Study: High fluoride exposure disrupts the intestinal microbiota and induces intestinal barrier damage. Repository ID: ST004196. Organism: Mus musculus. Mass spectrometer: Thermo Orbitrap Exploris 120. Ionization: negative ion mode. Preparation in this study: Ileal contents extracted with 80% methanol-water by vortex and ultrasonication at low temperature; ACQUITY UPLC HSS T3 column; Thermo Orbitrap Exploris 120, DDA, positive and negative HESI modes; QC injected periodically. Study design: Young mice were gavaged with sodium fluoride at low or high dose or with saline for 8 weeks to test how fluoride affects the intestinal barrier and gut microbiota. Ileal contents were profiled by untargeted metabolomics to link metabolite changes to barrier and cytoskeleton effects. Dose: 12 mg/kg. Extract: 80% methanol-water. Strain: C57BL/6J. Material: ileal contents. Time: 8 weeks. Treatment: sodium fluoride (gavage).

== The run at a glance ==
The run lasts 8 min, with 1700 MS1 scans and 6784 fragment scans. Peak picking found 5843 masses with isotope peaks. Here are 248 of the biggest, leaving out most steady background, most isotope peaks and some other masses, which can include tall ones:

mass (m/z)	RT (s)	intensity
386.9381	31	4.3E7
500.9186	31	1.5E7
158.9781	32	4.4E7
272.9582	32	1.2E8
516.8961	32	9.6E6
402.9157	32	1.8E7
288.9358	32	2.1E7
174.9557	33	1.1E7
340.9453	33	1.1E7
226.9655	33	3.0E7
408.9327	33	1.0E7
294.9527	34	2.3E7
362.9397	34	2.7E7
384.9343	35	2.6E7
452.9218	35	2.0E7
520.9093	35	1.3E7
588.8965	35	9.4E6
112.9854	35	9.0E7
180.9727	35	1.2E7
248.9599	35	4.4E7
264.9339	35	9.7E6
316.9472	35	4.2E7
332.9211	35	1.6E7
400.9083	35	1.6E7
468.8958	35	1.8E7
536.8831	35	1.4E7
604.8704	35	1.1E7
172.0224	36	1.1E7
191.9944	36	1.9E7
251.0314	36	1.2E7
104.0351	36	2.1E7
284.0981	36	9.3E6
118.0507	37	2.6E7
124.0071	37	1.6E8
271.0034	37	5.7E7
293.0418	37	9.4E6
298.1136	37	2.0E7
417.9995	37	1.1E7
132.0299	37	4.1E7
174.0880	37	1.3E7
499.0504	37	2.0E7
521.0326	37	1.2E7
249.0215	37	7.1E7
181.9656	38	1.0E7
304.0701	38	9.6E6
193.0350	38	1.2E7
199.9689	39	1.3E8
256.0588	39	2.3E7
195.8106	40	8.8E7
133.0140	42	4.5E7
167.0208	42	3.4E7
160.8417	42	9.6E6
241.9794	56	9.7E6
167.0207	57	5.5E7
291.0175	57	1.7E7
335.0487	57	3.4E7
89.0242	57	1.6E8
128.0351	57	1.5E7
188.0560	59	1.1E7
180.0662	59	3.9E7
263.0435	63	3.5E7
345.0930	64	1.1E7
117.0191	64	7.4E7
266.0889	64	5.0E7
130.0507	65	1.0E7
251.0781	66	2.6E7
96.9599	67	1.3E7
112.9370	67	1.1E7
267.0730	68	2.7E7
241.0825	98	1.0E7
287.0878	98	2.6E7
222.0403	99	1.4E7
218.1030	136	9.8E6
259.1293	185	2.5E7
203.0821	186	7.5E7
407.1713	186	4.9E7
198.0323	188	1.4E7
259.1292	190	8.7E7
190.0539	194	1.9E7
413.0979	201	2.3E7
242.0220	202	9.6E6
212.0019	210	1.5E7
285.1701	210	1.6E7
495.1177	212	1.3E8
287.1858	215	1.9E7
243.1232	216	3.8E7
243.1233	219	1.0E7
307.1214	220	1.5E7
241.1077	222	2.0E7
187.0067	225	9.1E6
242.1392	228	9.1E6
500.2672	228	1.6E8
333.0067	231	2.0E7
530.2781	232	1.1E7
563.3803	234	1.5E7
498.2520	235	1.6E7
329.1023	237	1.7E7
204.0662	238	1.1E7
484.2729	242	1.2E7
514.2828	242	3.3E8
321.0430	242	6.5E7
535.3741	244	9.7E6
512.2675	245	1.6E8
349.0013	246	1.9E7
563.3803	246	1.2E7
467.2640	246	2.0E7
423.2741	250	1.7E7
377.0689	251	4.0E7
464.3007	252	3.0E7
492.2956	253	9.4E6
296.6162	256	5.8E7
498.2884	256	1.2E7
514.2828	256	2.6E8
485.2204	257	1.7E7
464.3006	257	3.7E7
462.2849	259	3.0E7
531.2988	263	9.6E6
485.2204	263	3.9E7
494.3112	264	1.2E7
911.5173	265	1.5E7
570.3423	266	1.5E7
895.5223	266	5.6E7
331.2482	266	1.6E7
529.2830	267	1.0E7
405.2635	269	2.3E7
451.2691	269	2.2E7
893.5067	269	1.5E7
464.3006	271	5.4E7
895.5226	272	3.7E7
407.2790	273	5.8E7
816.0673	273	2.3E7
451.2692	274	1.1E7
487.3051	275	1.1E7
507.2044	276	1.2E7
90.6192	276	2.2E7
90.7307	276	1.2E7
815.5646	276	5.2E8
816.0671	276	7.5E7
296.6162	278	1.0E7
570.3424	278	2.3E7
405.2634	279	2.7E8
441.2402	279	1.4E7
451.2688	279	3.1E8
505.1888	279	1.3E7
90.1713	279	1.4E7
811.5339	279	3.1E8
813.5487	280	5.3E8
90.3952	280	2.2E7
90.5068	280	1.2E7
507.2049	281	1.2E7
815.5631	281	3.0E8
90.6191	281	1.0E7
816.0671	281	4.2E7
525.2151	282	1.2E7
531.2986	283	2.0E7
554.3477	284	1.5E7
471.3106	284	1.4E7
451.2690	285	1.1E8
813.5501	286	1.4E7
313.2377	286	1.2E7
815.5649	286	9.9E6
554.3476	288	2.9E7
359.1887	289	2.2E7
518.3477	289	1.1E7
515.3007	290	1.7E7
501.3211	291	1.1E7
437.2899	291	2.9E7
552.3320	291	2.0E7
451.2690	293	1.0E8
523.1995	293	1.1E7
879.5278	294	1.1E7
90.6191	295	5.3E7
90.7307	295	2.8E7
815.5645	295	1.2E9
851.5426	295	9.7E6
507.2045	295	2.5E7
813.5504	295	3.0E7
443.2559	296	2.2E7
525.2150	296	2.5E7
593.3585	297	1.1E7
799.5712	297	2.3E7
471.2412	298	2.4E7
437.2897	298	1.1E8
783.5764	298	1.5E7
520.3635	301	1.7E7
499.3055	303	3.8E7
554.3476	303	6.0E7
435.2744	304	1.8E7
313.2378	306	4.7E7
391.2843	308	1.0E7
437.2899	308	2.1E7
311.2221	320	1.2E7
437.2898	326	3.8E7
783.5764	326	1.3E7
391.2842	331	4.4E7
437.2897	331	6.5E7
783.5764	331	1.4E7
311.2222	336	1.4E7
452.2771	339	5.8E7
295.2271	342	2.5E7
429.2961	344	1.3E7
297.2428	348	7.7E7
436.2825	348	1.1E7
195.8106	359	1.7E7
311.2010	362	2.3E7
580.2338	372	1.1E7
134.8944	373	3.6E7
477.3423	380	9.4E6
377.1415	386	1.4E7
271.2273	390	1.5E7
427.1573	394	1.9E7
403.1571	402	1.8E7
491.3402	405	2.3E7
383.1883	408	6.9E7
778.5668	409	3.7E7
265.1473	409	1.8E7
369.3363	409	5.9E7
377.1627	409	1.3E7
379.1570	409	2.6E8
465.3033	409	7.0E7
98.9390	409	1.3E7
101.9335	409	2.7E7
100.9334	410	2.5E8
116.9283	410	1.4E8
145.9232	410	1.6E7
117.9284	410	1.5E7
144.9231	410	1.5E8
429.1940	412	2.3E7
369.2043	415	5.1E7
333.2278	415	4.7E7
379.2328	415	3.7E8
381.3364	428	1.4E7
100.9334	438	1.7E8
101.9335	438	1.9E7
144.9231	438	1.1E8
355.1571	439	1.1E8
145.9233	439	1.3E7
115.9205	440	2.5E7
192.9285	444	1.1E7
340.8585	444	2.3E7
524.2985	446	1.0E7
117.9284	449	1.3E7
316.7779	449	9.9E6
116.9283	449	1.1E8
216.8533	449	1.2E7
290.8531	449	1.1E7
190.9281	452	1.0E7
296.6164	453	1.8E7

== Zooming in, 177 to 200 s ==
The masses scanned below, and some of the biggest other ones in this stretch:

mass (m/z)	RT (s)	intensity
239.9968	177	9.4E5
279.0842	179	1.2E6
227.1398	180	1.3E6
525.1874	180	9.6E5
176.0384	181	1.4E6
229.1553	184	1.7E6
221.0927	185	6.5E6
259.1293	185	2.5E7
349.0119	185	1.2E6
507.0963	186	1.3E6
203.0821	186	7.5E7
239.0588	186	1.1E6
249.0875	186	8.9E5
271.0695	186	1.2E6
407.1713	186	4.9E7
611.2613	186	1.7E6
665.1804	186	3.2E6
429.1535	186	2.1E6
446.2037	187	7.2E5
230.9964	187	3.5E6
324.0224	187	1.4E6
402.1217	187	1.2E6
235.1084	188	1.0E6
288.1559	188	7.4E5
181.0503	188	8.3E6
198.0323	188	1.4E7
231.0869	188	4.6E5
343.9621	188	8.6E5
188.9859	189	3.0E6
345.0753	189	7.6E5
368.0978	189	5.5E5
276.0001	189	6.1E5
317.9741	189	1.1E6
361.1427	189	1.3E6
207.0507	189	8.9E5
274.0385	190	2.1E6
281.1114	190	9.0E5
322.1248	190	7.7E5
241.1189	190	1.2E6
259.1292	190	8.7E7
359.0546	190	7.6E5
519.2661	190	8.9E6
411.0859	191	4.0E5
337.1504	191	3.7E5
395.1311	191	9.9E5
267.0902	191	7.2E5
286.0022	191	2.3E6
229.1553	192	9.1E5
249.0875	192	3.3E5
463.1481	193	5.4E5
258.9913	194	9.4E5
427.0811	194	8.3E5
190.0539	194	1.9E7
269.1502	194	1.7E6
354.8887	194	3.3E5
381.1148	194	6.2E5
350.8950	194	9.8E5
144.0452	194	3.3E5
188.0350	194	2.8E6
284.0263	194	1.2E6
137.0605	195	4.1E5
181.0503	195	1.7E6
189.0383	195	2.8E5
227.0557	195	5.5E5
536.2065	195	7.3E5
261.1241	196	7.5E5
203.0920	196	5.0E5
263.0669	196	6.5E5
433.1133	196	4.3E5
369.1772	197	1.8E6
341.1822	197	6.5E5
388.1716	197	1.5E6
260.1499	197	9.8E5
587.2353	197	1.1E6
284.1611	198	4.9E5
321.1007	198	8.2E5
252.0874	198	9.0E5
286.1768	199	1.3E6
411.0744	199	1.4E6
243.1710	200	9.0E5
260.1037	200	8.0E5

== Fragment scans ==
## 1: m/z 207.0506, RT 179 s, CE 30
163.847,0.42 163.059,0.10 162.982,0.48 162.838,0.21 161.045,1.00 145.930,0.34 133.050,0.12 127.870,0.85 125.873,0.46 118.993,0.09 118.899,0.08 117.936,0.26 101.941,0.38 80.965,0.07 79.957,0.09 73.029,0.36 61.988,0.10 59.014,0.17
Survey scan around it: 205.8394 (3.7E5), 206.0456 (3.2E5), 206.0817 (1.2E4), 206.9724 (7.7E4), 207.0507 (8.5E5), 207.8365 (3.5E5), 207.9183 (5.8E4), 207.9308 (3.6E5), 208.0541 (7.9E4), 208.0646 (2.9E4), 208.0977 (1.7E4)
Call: Composition C7H11O7-; not identified further. Much of the strong signal is not assigned to this ion.

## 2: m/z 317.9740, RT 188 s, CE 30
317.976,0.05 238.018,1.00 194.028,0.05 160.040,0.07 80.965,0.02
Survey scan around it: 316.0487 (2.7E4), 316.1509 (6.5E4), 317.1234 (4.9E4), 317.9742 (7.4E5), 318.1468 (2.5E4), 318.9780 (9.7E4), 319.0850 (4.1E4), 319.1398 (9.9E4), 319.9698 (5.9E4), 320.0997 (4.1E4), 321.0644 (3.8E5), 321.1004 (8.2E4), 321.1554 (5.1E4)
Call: C10H8NO7S2-; most likely C10H9NO7S2 as [M-H]-. No structure assigned.
Peak formulas, by exact mass:
- 160.040 C9H6NO2-
- 194.028 C9H8NO2S-
- 238.018 C10H8NO4S- (loss of SO3)
- 317.976 precursor

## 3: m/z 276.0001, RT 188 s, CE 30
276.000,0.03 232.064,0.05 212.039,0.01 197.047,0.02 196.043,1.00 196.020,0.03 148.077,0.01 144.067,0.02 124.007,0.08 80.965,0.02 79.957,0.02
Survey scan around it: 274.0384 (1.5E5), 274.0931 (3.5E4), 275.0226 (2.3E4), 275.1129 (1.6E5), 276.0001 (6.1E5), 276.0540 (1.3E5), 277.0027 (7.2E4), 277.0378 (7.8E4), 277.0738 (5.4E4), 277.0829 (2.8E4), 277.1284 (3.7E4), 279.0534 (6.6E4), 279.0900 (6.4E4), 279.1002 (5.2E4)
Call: C9H10NO5S2-; most likely C9H11NO5S2 as [M-H]-. No structure assigned.
Chance of each structure for C9H11NO5S2 [M-H]-:
- 18% 3-(methylthio)acetaminophen sulfate, CSc1cc(NC(C)=O)ccc1OS(=O)(=O)O
- 82% none of these
Peak formulas, by exact mass:
- 124.007 C2H6NO3S-
- 196.043 C9H10NO2S- (loss of SO3)
- 276.000 precursor

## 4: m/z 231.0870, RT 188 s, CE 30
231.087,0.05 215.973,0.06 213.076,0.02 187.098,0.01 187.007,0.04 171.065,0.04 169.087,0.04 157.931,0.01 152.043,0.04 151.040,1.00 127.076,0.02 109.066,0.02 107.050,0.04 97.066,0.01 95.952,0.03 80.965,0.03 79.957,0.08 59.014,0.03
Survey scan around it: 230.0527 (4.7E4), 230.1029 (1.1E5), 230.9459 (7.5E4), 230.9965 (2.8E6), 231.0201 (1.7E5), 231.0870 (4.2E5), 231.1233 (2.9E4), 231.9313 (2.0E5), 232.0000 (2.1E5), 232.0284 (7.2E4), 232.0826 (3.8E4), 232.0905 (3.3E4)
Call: Composition C10H15O6-; not identified further.
Peak formulas, by exact mass:
- 151.040 C8H7O3-
- 171.065 C8H11O4- (loss of C2H4O2)
- 231.087 precursor

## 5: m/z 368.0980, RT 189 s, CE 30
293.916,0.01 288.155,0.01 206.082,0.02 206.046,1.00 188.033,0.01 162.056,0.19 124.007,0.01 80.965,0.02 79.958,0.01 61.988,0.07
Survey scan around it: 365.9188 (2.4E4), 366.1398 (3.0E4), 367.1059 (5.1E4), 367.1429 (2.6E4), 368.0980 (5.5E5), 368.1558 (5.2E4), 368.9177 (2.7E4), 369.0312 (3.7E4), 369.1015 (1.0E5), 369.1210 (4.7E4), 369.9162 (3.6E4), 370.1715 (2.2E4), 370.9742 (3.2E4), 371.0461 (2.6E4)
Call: C16H18NO9-; most likely C16H19NO9 as [M-H]-. No structure assigned.
Peak formulas, by exact mass:
- 162.056 C9H8NO2-
- 206.046 C10H8NO4-

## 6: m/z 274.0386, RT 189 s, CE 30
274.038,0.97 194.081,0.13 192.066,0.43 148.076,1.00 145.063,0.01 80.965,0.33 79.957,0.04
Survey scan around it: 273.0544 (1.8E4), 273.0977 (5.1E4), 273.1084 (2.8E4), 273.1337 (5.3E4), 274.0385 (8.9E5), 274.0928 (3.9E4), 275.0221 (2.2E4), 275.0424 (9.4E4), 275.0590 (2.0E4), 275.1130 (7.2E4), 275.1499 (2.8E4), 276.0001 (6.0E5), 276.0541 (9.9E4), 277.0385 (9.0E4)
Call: Composition C10H12NO6S-; not identified further.
Peak formulas, by exact mass:
- 80.965 HO3S-
- 148.076 C9H10NO-
- 192.066 C10H10NO3- (loss of H2O3S)
- 194.081 C10H12NO3- (loss of SO3)
- 274.038 precursor

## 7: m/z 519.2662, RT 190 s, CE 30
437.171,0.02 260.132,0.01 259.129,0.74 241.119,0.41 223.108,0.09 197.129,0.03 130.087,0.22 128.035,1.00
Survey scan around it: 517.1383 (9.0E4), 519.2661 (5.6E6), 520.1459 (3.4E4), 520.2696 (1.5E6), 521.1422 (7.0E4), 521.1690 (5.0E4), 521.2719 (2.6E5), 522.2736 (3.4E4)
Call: Composition C22H39N4O10-; not identified further.
Peak formulas, by exact mass:
- 128.035 C5H6NO3-
- 130.087 C6H12NO2-
- 223.108 C11H15N2O3-
- 241.119 C11H17N2O4-
- 259.129 C11H19N2O5-

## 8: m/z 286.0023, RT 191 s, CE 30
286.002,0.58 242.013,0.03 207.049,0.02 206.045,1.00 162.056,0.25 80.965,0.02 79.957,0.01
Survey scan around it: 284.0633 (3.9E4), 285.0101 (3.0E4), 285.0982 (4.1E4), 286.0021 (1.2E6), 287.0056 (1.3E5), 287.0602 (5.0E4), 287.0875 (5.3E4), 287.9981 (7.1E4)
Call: C10H8NO7S-; most likely C10H9NO7S as [M-H]-. No structure assigned.
Peak formulas, by exact mass:
- 162.056 C9H8NO2-
- 206.045 C10H8NO4- (loss of SO3)
- 286.002 precursor

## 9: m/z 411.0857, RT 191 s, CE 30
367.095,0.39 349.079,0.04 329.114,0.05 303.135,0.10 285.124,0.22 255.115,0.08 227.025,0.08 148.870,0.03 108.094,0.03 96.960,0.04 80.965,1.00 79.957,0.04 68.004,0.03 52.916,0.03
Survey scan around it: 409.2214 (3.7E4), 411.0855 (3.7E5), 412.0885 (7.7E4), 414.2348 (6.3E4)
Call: Tentative formulas, best first: C17H19N2O8S- 0.82. If right, neutral C17H20N2O8S, [M-H]-. If C17H19N2O8S-: peaks explained: 367.095 C16H19N2O6S-, 329.114 C17H17N2O5-, 303.135 C16H19N2O4-, 285.124 C16H17N2O3-, 96.960 HO4S-, 80.965 HO3S-. Neutral losses: CO2 to 367.095.

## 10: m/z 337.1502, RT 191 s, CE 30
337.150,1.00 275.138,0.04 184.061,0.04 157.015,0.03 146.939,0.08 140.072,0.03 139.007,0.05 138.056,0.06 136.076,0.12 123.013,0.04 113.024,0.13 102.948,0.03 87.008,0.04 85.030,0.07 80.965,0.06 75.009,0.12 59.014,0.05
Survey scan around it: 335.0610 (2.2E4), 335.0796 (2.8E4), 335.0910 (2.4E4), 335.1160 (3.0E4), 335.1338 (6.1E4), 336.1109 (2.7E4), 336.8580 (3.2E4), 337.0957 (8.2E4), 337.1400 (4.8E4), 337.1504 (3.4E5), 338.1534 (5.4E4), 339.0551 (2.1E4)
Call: Composition C14H25O9-; not identified further. A better scan would help confirm this.

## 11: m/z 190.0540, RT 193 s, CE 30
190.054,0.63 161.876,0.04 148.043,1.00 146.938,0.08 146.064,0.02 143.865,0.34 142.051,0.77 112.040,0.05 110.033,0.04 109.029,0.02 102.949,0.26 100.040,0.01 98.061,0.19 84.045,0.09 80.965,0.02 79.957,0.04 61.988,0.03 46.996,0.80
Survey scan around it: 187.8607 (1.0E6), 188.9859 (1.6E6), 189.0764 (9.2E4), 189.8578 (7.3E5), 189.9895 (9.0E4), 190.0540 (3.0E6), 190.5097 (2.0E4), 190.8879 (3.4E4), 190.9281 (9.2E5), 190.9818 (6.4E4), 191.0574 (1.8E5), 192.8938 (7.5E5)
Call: Putatively N-acetyl-dl-methionine (C7H13NO3S, [M-H]-): CSCCC(NC(C)=O)C(=O)O.
Peak formulas, by exact mass:
- 46.996 CH3S-
- 84.045 C4H6NO-
- 98.061 C5H8NO- (loss of C2H4O2S)
- 100.040 C4H6NO2- (loss of C3H6OS)
- 112.040 C5H6NO2- (loss of C2H6OS)
- 142.051 C6H8NO3- (loss of CH4S)
- 146.064 C6H12NOS- (loss of CO2)
- 148.043 C5H10NO2S- (loss of C2H2O)
- 190.054 precursor

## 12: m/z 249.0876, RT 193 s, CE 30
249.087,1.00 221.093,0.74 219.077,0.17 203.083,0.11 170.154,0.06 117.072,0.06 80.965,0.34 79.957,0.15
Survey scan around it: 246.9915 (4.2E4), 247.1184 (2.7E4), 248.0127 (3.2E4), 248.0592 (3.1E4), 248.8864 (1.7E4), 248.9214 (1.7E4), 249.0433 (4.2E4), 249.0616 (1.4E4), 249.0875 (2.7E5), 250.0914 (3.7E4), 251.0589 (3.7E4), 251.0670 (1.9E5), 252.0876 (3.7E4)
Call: Composition C12H13N2O4-; not identified further.
Peak formulas, by exact mass:
- 117.072 C9H9-
- 203.083 C11H11N2O2- (loss of CH2O2)
- 219.077 C11H11N2O3- (loss of CH2O)
- 221.093 C11H13N2O3- (loss of CO)
- 249.087 precursor

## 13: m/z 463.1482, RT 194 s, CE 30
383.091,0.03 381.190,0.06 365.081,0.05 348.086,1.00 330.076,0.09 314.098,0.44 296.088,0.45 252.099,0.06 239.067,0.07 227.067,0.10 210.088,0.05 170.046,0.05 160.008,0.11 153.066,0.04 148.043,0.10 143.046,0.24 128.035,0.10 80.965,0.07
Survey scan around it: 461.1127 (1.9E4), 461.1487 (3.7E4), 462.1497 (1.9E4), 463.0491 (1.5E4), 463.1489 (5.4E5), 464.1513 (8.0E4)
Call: No confident match or formula.

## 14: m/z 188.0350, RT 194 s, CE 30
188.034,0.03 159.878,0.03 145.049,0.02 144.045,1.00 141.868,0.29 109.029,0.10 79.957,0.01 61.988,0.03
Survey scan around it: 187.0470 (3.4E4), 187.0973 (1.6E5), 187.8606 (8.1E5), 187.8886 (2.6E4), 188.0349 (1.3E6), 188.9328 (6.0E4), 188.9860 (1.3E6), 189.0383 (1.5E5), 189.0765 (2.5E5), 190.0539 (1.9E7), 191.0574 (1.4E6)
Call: C10H6NO3-; most likely C10H7NO3 as [M-H]-. No structure assigned.
Chance of each structure for C10H7NO3 [M-H]-:
- 35% Kynurenic acid, O=C(O)c1cc(=O)c2ccccc2[nH]1
- 4% 4-oxo-1H-quinoline-3-carboxylic acid, O=C(O)c1cnc2ccccc2c1O
- 61% none of these
Peak formulas, by exact mass:
- 144.045 C9H6NO- (loss of CO2)
- 188.034 precursor

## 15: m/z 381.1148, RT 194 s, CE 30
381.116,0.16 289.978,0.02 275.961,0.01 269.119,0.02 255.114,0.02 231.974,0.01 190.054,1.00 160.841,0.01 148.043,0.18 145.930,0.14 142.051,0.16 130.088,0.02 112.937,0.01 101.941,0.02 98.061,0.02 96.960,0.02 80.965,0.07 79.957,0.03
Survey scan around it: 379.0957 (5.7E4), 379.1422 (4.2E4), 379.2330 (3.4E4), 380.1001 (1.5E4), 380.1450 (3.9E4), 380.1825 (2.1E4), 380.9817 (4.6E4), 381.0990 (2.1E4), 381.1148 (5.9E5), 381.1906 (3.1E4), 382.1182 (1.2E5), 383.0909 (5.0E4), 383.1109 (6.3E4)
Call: Appears at about the same time as scan 11, and the two masses fit one molecule, C7H13NO3S, as [M-H]- there and [2M-H]- here. That would make the ion C14H25N2O6S2-.
Peak formulas, by exact mass:
- 80.965 HO3S-
- 142.051 C6H8NO3-
- 148.043 C5H10NO2S-
- 190.054 C7H12NO3S-
- 381.116 precursor

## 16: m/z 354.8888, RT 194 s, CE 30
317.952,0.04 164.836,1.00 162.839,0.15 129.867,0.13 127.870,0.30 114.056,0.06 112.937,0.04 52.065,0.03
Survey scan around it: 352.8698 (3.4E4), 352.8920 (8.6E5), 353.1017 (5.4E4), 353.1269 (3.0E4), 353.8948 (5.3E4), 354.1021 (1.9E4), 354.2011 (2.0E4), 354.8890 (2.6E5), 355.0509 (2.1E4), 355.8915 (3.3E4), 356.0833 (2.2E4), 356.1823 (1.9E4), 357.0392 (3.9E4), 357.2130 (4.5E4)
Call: Likely inorganic or metal-containing ion.

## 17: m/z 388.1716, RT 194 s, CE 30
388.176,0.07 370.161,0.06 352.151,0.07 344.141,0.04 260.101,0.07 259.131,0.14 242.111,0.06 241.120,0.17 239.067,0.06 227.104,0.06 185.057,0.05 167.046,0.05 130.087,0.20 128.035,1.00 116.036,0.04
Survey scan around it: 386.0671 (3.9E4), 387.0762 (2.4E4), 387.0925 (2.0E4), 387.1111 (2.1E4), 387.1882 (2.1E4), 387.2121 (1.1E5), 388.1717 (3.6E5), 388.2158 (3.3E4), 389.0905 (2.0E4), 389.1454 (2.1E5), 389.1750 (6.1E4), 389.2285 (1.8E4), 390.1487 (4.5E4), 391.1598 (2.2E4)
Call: Composition C16H26N3O8-; not identified further. Class: Carboxylic acids and derivatives.
Peak formulas, by exact mass:
- 116.036 C4H6NO3-
- 128.035 C5H6NO3-
- 130.087 C6H12NO2-
- 167.046 C7H7N2O3-
- 185.057 C7H9N2O4-
- 227.104 C10H15N2O4-
- 239.067 C10H11N2O5-
- 241.120 C11H17N2O4-
- 352.151 C16H22N3O6- (loss of 2 H2O)
- 370.161 C16H24N3O7- (loss of H2O)
- 388.176 precursor

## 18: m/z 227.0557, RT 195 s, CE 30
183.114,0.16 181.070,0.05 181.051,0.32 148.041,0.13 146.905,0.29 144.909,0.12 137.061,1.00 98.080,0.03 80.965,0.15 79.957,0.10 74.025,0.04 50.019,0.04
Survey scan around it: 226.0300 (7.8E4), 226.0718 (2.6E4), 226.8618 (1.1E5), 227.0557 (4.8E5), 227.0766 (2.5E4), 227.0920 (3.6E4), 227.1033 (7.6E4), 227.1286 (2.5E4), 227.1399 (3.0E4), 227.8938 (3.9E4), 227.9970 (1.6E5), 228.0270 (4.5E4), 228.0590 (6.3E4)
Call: Composition C10H11O6-; not identified further.
Peak formulas, by exact mass:
- 137.061 C8H9O2- (loss of C2H2O4)
- 181.051 C9H9O4- (loss of CH2O2)

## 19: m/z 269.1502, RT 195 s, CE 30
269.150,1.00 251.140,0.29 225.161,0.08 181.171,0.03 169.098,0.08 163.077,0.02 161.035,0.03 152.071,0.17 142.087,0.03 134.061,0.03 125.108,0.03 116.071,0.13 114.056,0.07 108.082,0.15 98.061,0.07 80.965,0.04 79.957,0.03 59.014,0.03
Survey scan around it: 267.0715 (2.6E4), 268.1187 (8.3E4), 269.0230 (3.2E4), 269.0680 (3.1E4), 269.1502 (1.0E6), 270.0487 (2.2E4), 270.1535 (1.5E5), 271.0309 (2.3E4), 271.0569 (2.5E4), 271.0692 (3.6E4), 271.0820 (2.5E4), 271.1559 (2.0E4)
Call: C13H21N2O4-; most likely C13H22N2O4 as [M-H]-. No structure assigned.
Chance of each structure for C13H22N2O4 [M-H]-:
- 12% O=C(O)CCCCN=CCC=NCCCCC(=O)O (in silico)
- 3% CC(CCC(=O)O)N=CC=CNC(C)CCC(=O)O (in silico)
- 85% none of these
Peak formulas, by exact mass:
- 59.014 C2H3O2-
- 98.061 C5H8NO-
- 108.082 C7H10N-
- 114.056 C5H8NO2-
- 116.071 C5H10NO2-
- 125.108 C7H13N2-
- 134.061 C8H8NO-
- 142.087 C7H12NO2-
- 152.071 C8H10NO2-
- 163.077 C10H11O2-
- 169.098 C8H13N2O2-
- 181.171 C11H21N2- (loss of C2O4)
- 225.161 C12H21N2O2- (loss of CO2)
- 251.140 C13H19N2O3- (loss of H2O)
- 269.150 precursor

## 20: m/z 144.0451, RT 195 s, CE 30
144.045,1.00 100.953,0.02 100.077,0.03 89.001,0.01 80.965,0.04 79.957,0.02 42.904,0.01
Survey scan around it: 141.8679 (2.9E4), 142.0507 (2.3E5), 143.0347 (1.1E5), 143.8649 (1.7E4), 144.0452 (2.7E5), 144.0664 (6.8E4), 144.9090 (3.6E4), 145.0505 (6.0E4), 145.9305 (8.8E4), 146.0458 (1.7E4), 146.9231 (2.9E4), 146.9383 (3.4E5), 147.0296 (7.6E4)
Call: Ion formula probably C9H6NO-.

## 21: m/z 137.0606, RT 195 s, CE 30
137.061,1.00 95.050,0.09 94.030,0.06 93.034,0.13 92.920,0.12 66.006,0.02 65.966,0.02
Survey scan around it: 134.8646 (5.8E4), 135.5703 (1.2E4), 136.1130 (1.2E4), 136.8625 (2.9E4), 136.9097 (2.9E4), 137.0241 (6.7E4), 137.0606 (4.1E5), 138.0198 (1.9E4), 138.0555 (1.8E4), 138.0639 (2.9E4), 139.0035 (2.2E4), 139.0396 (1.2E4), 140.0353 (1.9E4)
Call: Ion formula probably C8H9O2-. May be an in-source fragment.
Peak formulas, by exact mass:
- 93.034 C6H5O- (loss of C2H4O)
- 95.050 C6H7O- (loss of C2H2O)
- 137.061 precursor

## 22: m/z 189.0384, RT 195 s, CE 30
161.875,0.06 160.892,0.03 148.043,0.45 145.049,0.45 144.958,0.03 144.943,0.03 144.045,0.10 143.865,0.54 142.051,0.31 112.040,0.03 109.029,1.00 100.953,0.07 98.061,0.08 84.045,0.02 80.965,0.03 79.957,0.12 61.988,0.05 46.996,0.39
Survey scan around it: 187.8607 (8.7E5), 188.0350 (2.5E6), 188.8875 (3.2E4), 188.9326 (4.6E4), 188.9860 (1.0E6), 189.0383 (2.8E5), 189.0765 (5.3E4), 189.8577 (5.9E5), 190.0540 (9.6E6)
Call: Composition C10H6NO3-; not identified further. What was isolated is the M+1 isotope of that ion. The spectrum may be mixed.

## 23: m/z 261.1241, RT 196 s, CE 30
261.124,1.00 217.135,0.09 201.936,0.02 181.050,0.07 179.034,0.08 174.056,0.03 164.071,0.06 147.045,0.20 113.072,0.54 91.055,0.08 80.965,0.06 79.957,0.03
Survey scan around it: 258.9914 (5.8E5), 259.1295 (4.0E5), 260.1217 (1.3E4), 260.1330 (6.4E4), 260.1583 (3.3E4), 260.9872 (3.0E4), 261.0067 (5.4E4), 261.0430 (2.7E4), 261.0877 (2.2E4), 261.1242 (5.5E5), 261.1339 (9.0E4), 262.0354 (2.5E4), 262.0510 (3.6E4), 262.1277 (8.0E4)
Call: Composition C14H17N2O3-; not identified further. Class: Carboxylic acids and derivatives.
Peak formulas, by exact mass:
- 91.055 C7H7-
- 113.072 C5H9N2O-
- 147.045 C9H7O2-
- 164.071 C9H10NO2- (loss of C5H7NO)
- 174.056 C10H8NO2- (loss of C4H9NO)
- 217.135 C13H17N2O- (loss of CO2)
- 261.124 precursor

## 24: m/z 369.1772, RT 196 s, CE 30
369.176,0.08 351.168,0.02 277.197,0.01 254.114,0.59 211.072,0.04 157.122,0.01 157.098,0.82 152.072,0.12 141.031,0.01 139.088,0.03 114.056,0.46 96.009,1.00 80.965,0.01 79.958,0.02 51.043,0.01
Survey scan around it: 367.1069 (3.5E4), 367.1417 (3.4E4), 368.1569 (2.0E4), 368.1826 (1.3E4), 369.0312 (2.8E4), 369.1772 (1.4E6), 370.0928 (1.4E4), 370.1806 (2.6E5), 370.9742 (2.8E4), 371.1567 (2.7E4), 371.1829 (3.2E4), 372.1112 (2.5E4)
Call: Composition C16H25N4O6-; not identified further.
Peak formulas, by exact mass:
- 96.009 C4H2NO2-
- 114.056 C5H8NO2-
- 152.072 C8H10NO2-
- 157.098 C7H13N2O2-
- 211.072 C9H11N2O4-
- 254.114 C11H16N3O4-
- 369.176 precursor

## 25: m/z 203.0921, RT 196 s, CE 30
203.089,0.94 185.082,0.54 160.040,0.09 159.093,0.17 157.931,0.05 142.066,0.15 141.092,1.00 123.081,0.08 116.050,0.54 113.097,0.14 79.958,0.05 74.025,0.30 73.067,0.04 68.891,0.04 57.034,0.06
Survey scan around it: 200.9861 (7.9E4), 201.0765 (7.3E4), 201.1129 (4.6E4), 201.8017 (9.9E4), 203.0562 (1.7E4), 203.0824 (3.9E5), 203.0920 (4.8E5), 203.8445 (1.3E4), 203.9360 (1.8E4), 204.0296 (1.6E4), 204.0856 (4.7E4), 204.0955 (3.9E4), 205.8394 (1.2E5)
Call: Neutral losses: H2O to 185.082.

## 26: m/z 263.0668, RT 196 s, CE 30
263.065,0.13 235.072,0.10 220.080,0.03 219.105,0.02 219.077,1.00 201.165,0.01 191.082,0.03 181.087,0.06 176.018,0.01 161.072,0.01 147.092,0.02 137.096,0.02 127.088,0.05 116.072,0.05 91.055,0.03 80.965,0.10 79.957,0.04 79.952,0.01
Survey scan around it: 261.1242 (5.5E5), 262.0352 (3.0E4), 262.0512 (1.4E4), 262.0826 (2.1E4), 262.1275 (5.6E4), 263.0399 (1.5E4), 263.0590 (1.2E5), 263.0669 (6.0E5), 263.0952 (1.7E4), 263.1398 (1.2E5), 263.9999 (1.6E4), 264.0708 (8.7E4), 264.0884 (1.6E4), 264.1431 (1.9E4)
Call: C12H11N2O5-; most likely C12H12N2O5 as [M-H]-. No structure assigned.
Peak formulas, by exact mass:
- 219.077 C11H11N2O3- (loss of CO2)
- 235.072 C11H11N2O4- (loss of CO)
- 263.065 precursor

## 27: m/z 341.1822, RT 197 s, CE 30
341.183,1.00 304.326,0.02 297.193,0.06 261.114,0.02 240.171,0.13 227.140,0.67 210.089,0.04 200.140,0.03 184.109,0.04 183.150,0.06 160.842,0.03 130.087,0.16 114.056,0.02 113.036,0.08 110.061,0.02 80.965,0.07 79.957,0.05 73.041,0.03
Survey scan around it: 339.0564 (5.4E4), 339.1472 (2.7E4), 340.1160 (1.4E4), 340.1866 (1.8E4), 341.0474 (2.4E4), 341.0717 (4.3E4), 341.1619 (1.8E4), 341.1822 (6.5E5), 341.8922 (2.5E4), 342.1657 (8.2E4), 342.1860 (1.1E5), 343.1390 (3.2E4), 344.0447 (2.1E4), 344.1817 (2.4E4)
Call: C15H25N4O5-; most likely C15H26N4O5 as [M-H]-. No structure assigned. Class: Polypeptides.
Peak formulas, by exact mass:
- 73.041 C2H5N2O-
- 113.036 C4H5N2O2-
- 130.087 C6H12NO2-
- 183.150 C10H19N2O-
- 184.109 C8H14N3O2-
- 200.140 C9H18N3O2-
- 227.140 C11H19N2O3-
- 240.171 C12H22N3O2-
- 297.193 C14H25N4O3- (loss of CO2)
- 341.183 precursor

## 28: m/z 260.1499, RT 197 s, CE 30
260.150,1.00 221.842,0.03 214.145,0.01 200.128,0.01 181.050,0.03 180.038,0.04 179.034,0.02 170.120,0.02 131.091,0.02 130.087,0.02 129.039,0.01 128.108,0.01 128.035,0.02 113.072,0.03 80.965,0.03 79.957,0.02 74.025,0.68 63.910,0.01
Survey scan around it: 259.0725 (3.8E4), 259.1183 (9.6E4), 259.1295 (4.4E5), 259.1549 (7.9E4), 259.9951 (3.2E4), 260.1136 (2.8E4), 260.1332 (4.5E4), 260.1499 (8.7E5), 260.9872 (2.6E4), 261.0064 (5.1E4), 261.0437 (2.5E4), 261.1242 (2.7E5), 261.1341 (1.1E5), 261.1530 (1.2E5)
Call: C12H22NO5-; most likely C12H23NO5 as [M-H]-. No structure assigned.
Peak formulas, by exact mass:
- 74.025 C2H4NO2-
- 260.150 precursor

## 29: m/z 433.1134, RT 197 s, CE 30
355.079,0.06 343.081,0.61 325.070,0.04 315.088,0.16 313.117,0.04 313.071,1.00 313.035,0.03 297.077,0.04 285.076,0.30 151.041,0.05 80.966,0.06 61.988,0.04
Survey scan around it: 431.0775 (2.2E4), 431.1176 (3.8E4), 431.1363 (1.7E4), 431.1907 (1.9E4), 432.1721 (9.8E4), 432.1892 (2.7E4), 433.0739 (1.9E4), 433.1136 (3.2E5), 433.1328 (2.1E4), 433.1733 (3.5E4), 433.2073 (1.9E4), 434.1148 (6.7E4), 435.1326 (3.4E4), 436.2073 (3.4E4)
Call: C21H21O10-; most likely C21H22O10 as [M-H]-. No structure assigned.
Peak formulas, by exact mass:
- 151.041 C8H7O3-
- 285.076 C16H13O5-
- 313.071 C17H13O6-
- 343.081 C18H15O7- (loss of C3H6O3)

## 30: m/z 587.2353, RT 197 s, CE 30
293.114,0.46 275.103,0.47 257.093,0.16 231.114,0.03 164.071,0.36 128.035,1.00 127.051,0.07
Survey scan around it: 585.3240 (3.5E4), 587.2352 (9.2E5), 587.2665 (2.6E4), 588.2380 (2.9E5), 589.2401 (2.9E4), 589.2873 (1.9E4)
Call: Composition C28H35N4O10-; not identified further.
Peak formulas, by exact mass:
- 127.051 C5H7N2O2-
- 128.035 C5H6NO3-
- 164.071 C9H10NO2-
- 257.093 C14H13N2O3-
- 275.103 C14H15N2O4-
- 293.114 C14H17N2O5-

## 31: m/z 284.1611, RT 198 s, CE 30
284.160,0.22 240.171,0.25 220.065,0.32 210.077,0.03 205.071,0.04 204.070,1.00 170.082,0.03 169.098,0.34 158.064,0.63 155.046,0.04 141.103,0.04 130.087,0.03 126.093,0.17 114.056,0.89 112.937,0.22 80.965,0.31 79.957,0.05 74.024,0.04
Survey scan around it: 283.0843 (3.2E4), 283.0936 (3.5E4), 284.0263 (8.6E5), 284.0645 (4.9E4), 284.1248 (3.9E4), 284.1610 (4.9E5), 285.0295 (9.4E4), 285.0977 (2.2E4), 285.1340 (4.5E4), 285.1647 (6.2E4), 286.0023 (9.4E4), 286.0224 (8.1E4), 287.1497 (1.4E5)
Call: Composition C13H22N3O4-; not identified further. A better scan would help confirm this. Much of the strong signal is not assigned to this ion. The spectrum may be mixed.

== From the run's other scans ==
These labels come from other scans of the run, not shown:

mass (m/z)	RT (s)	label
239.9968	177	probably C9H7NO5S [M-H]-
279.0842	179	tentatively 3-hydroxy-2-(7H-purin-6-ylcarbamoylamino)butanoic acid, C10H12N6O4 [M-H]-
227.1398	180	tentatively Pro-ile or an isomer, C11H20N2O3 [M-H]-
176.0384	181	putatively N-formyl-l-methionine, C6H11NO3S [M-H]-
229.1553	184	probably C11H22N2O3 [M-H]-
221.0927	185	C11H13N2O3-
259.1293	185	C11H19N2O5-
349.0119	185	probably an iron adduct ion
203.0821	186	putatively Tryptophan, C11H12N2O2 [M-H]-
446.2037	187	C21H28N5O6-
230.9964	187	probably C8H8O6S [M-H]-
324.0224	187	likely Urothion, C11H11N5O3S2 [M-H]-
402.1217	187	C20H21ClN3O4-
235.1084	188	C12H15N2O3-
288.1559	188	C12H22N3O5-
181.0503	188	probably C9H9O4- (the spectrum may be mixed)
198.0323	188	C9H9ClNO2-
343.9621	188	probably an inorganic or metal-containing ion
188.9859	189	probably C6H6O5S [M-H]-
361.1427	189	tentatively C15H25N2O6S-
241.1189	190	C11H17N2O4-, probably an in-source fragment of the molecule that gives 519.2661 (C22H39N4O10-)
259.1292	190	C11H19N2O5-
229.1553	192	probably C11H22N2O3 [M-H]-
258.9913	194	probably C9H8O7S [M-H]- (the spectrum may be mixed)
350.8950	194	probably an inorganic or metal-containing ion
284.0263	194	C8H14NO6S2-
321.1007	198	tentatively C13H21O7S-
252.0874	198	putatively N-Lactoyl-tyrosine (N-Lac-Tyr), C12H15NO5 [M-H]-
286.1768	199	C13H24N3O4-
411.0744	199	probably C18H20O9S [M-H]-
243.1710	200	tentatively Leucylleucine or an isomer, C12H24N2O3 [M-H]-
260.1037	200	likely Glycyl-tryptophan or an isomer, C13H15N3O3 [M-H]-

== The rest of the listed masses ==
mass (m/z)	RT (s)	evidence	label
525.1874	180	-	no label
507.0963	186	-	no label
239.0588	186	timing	probably [M+Cl]- of the molecule that gives 203.0821 (putatively Tryptophan)
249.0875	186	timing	probably [M+HCOO]- of the molecule that gives 203.0821 (putatively Tryptophan)
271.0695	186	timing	probably [M-H+HCOONa]- of the molecule that gives 203.0821 (putatively Tryptophan)
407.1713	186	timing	probably [2M-H]- of the molecule that gives 203.0821 (putatively Tryptophan)
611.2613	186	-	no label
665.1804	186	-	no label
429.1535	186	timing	probably [2M+Na-2H]- of the molecule that gives 203.0821 (putatively Tryptophan)
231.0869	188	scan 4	C10H15O6-
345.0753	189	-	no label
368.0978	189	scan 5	probably C16H19NO9 [M-H]-
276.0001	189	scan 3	probably C9H11NO5S2 [M-H]-
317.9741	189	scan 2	probably C10H9NO7S2 [M-H]-
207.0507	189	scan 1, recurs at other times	probably C7H11O7- (the spectrum may be mixed) (perhaps background, or a peak's tail)
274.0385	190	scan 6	C10H12NO6S-
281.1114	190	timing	probably [M+Na-2H]- of the molecule that gives 259.1292 (C11H20N2O5)
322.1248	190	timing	probably [M+NO3]- of the molecule that gives 259.1292 (C11H20N2O5)
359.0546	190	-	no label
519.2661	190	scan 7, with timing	probably [2M-H]- of the molecule that gives 259.1292 (C11H20N2O5)
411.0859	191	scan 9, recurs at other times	no label (perhaps background, or a peak's tail)
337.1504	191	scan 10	probably C14H25O9-
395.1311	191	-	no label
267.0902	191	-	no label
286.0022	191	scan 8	probably C10H9NO7S [M-H]-
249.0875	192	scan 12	C12H13N2O4-
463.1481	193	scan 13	no label
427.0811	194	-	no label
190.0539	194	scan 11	putatively N-acetyl-dl-methionine, C7H13NO3S [M-H]-
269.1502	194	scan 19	probably C13H22N2O4 [M-H]-
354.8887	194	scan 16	probably an inorganic or metal-containing ion
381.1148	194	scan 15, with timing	probably [2M-H]- of the molecule that gives 190.0539 (putatively N-acetyl-dl-methionine)
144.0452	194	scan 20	tentatively C9H6NO-
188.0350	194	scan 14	probably C10H7NO3 [M-H]-
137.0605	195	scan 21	tentatively C8H9O2-
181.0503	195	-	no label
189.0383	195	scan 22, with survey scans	probably an isotope peak of 188.0350
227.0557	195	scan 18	C10H11O6-
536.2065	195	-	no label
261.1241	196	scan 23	C14H17N2O3-
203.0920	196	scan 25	no label
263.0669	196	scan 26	probably C12H12N2O5 [M-H]-
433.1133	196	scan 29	probably C21H22O10 [M-H]-
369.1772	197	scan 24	C16H25N4O6-
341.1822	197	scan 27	probably C15H26N4O5 [M-H]-
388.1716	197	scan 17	C16H26N3O8-
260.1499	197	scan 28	probably C12H23NO5 [M-H]-
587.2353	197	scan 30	C28H35N4O10-
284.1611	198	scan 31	probably C13H22N3O4- (the spectrum may be mixed)

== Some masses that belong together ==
- At 186 s, 6 masses probably come from one molecule, putatively Tryptophan (C11H12N2O2): 203.0821 [M-H]-, 249.0875 [M+HCOO]-, 239.0588 [M+Cl]-, 271.0695 [M-H+HCOONa]-, 407.1713 [2M-H]- and 429.1535 [2M+Na-2H]-.
- At 190 s, 4 masses probably come from one molecule, C11H20N2O5: 259.1292 [M-H]-, 322.1248 [M+NO3]-, 281.1114 [M+Na-2H]- and 519.2661 [2M-H]-.
- At 194 s, 2 masses probably come from one molecule, putatively N-acetyl-dl-methionine (C7H13NO3S): 190.0539 [M-H]- and 381.1148 [2M-H]-.